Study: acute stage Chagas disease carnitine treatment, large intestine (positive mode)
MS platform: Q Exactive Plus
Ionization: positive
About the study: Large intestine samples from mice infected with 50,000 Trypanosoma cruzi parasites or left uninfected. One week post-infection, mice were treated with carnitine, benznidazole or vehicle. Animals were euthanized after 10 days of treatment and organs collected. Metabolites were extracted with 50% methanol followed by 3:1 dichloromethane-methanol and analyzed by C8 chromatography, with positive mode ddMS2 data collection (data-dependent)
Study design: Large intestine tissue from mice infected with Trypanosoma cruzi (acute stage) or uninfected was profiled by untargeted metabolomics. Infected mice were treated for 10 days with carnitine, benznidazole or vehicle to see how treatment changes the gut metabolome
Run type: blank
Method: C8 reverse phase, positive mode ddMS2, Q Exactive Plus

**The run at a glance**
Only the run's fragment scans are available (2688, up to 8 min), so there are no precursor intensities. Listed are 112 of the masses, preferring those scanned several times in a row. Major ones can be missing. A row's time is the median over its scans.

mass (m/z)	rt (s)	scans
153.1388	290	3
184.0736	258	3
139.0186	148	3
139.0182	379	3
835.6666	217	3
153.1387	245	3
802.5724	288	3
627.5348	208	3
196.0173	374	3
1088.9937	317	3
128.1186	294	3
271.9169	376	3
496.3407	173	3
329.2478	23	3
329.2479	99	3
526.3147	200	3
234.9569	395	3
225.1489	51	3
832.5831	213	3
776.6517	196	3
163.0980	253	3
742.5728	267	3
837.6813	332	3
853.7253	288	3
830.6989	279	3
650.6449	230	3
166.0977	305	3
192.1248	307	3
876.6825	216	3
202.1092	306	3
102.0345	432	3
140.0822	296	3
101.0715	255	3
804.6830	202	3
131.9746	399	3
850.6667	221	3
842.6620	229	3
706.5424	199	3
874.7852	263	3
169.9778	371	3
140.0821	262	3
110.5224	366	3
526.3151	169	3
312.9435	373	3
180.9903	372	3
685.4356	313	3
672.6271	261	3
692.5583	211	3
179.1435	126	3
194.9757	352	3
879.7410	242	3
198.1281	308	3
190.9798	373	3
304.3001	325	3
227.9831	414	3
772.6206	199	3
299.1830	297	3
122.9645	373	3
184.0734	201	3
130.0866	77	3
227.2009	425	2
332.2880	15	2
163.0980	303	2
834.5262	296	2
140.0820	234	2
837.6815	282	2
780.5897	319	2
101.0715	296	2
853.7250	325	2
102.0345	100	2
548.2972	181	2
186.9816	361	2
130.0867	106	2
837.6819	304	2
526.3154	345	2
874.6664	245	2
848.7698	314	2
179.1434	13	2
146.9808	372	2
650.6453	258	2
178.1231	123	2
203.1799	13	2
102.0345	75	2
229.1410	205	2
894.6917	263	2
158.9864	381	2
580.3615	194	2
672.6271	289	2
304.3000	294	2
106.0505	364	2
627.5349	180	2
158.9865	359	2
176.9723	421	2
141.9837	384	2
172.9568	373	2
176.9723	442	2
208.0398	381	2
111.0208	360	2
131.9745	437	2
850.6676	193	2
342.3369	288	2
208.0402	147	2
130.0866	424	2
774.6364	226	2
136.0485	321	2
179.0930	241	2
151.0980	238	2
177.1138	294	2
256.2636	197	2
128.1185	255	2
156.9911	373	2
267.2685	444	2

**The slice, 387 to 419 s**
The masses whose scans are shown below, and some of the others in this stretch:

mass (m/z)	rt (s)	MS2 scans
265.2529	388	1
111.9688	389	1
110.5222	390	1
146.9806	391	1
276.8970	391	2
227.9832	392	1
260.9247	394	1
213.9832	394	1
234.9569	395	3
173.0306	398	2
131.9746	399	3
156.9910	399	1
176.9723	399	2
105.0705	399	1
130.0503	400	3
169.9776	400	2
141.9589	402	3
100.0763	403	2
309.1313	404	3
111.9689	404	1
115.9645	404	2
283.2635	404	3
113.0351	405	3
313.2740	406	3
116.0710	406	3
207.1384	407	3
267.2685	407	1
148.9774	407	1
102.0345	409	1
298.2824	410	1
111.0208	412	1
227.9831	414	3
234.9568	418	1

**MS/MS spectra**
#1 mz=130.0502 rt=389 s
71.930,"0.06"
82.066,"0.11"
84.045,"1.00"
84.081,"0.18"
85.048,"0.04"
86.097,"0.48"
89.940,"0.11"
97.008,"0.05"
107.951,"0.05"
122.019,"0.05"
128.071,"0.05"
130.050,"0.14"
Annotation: Likely Pyroglutamic acid, O=C1CCC(C(=O)O)N1 or a close isomer (C5H7NO3, [M+H]+). Estimated probability 0.78. Class: Carboxylic acids and derivatives.
Peaks: 130.050: C5H8NO3+ precursor; 84.045: C4H6NO+ (loss of CH2O2)
Ranked candidates for C5H7NO3 [M+H]+: 44% Pyroglutamic acid, O=C1CCC(C(=O)O)N1; 3% 4-hydroxy-2,3-dihydro-1H-pyrrole-2-carboxylic acid, O=C(O)C1CC(O)=CN1; 53% none of these

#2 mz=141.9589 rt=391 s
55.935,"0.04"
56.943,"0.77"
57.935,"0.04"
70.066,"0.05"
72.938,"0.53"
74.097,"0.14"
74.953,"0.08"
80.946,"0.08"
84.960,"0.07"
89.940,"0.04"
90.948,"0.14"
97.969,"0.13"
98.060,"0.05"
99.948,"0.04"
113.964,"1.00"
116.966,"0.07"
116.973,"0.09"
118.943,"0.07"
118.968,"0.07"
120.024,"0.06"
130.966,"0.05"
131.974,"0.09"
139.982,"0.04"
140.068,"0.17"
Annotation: Likely iron adduct ion: FeC3H4NO2+. Estimated probability 0.97.

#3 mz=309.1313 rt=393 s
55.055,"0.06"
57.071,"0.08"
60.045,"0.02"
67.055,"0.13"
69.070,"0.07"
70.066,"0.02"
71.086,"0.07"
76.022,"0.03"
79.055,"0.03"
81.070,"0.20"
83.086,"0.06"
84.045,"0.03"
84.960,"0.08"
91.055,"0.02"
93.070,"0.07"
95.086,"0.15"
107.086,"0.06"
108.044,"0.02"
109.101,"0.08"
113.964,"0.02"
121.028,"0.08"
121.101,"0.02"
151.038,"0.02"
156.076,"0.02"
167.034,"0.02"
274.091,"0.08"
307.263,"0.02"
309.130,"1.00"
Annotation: Best ion formula, uncertain: C12H17N6O4+. Another ion of the same compound would help confirm this. Estimated probability 0.82.
Peaks: 309.130: C12H17N6O4+ precursor; 167.034: C8H7O4+; 156.076: C6H10N3O2+; 151.038: C8H7O3+; 121.028: C7H5O2+; 109.101: C8H13+; 108.044: C6H6NO+; 107.086: C8H11+; 95.086: C7H11+; 93.070: C7H9+; 91.055: C7H7+; 84.045: C4H6NO+; 83.086: C6H11+; 81.070: C6H9+; 79.055: C6H7+; 71.086: C5H11+; 70.066: C4H8N+; 69.070: C5H9+; 67.055: C5H7+; 60.045: C2H6NO+; 57.071: C4H9+; 55.055: C4H7+

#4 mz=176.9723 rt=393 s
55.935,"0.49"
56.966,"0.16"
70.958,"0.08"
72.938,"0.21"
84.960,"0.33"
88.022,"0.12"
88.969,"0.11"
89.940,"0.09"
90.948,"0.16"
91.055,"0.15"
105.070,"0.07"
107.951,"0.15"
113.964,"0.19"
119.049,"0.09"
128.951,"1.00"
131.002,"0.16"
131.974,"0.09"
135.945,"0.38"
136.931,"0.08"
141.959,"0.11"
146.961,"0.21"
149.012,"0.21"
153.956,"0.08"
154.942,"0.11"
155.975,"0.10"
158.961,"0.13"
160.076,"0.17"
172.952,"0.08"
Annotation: Likely inorganic or metal-containing ion. Estimated probability 0.80.

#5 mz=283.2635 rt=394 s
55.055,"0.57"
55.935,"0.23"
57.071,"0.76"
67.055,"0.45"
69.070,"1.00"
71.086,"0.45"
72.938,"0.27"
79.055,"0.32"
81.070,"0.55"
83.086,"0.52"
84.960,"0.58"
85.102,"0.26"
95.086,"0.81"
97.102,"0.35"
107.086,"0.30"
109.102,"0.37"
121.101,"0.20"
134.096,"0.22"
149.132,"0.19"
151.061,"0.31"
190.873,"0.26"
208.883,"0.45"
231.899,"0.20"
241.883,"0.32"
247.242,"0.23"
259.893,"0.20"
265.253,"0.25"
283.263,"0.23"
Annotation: Likely formula C18H34O2 ([M+H]+, ion C18H35O2+). Estimated probability 0.77. Class: Fatty Acyls.
Peaks: 283.263: C18H35O2+ precursor; 265.253: C18H33O+ (loss of H2O); 247.242: C18H31+ (loss of 2 H2O); 149.132: C11H17+; 121.101: C9H13+; 109.102: C8H13+; 107.086: C8H11+; 97.102: C7H13+; 95.086: C7H11+; 85.102: C6H13+; 83.086: C6H11+; 81.070: C6H9+; 79.055: C6H7+; 71.086: C5H11+; 69.070: C5H9+; 67.055: C5H7+; 57.071: C4H9+; 55.055: C4H7+

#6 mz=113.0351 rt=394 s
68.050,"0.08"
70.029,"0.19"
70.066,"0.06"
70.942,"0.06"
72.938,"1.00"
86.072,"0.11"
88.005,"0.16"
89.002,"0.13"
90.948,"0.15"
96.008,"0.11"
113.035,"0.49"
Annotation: Best ion formula, uncertain: C4H5N2O2+. A better scan would help confirm this. Some main peaks are unassigned, so the spectrum may be mixed.

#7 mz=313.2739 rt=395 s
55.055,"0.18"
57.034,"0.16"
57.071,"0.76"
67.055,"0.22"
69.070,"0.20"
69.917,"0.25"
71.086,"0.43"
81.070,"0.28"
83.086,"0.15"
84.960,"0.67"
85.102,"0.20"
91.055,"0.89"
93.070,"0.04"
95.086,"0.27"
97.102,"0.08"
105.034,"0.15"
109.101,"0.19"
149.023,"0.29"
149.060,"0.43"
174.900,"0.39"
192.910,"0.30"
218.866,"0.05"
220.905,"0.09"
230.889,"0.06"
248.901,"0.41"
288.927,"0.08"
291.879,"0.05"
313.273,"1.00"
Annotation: By mass alone: 109.101 C8H13+, 97.102 C7H13+, 95.086 C7H11+, 93.070 C7H9+, 91.055 C7H7+, 85.102 C6H13+, 83.086 C6H11+, 81.070 C6H9+, 71.086 C5H11+, 69.070 C5H9+, 67.055 C5H7+, 57.034 C3H5O+, 55.055 C4H7+. Formula: undetermined. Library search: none.

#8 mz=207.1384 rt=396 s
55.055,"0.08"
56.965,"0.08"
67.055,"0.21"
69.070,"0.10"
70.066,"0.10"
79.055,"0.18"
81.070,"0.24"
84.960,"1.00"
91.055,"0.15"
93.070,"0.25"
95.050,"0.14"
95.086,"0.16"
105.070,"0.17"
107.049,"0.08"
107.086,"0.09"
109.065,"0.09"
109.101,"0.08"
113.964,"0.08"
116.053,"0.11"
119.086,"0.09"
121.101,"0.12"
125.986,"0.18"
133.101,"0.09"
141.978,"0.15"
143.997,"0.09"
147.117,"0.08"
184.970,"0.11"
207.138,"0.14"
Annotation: By mass alone: 133.101 C10H13+, 121.101 C9H13+, 119.086 C9H11+, 109.101 C8H13+, 109.065 C7H9O+, 107.086 C8H11+, 107.049 C7H7O+, 105.070 C8H9+, 95.086 C7H11+, 95.050 C6H7O+, 93.070 C7H9+, 91.055 C7H7+, 81.070 C6H9+, 79.055 C6H7+, 70.066 C4H8N+, 69.070 C5H9+, 67.055 C5H7+, 55.055 C4H7+. Formula: undetermined. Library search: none.

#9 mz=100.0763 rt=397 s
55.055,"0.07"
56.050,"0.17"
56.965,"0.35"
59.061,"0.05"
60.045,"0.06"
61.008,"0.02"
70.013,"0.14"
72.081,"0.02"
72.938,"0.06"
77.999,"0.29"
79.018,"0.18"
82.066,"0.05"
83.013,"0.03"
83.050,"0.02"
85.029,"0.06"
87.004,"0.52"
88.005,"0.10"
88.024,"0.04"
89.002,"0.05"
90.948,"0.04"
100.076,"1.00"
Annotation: Likely formula C5H9NO ([M+H]+, ion C5H10NO+).

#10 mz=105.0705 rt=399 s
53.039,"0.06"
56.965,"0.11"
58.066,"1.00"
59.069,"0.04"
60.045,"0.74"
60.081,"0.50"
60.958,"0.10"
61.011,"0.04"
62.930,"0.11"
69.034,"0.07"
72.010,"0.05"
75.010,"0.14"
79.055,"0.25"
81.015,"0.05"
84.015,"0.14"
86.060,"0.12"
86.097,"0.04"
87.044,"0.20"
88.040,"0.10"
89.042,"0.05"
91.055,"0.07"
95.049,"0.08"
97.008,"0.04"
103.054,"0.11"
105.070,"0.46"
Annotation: Best ion formula, uncertain: C8H9+. Possibly formed in the source.

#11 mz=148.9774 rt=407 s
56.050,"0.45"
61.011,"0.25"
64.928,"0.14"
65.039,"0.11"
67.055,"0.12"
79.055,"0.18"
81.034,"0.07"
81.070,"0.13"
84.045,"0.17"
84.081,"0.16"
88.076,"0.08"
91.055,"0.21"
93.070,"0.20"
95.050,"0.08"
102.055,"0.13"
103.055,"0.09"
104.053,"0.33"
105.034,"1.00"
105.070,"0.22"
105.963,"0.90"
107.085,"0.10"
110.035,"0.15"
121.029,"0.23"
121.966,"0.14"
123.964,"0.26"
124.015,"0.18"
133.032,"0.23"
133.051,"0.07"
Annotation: Likely inorganic or metal-containing ion. A better scan would help confirm this. Estimated probability 0.78.

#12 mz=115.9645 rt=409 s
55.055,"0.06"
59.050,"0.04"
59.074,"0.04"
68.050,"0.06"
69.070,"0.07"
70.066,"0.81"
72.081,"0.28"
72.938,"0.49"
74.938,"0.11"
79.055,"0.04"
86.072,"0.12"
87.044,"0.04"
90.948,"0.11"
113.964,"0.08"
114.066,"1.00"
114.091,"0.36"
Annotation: Likely inorganic or metal-containing ion. A better scan would help confirm this. Estimated probability 0.72.

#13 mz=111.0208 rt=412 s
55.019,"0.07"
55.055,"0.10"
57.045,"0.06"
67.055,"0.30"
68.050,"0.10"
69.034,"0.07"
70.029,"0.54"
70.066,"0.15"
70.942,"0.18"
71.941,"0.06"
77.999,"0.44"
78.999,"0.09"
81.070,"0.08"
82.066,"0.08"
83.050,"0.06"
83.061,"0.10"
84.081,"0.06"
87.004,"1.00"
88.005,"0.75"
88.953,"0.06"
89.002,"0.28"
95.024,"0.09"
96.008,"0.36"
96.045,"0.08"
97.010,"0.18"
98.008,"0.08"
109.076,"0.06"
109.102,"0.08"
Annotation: By mass alone: 96.008 C4H2NO2+, 95.024 C4H3N2O+, 55.019 C3H3O+. Formula: undetermined. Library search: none.

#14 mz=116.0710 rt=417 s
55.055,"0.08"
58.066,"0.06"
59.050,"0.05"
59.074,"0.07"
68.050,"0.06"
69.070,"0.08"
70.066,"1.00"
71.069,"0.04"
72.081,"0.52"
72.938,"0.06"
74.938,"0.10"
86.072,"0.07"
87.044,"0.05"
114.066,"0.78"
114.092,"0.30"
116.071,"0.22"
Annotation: Likely formula C5H9NO2 ([M+H]+, ion C5H10NO2+). Estimated probability 0.86.
Peaks: 116.071: C5H10NO2+ precursor; 87.044: C4H7O2+ (loss of CH3N); 72.081: C4H10N+ (loss of CO2); 70.066: C4H8N+ (loss of CH2O2); 68.050: C4H6N+ (loss of CH4O2); 59.050: C3H7O+ (loss of C2H3NO); 58.066: C3H8N+ (loss of C2H2O2); 55.055: C4H7+ (loss of CH3NO2)
Ranked candidates for C5H9NO2 [M+H]+: 38% Proline, O=C(O)C1CCCN1; 7% Allylglycine, C=CCC(N)C(=O)O; 55% none of these

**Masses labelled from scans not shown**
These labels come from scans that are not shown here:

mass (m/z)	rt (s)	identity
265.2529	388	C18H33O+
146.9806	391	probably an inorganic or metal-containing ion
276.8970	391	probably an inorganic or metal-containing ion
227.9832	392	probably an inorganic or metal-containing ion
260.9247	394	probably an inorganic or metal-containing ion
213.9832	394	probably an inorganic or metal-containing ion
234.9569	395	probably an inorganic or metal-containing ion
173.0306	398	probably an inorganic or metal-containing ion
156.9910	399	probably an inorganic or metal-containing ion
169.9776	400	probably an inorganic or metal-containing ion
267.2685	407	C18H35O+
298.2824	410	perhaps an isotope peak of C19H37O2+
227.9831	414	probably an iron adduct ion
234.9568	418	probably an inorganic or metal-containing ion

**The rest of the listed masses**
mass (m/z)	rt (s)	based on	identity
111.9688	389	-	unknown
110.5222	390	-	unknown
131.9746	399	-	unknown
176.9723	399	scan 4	probably an inorganic or metal-containing ion
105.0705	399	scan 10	tentatively C8H9+
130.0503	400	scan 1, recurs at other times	likely Pyroglutamic acid or an isomer, C5H7NO3 [M+H]+ (perhaps background, or a peak's tail)
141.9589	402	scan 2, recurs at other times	probably an iron adduct ion (perhaps background, or a peak's tail)
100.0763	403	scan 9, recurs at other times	probably C5H9NO [M+H]+ (perhaps background, or a peak's tail)
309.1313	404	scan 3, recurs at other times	tentatively C12H17N6O4+ (perhaps background, or a peak's tail)
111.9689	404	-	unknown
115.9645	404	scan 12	probably an inorganic or metal-containing ion
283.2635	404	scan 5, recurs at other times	probably C18H34O2 [M+H]+ (perhaps background, or a peak's tail)
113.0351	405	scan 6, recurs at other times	tentatively C4H5N2O2+ (the spectrum may be mixed) (perhaps background, or a peak's tail)
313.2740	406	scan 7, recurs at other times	unknown (perhaps background, or a peak's tail)
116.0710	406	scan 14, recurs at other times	probably C5H9NO2 [M+H]+ (perhaps background, or a peak's tail)
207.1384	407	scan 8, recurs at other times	unknown (perhaps background, or a peak's tail)
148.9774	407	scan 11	probably an inorganic or metal-containing ion
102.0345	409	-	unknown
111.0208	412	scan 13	unknown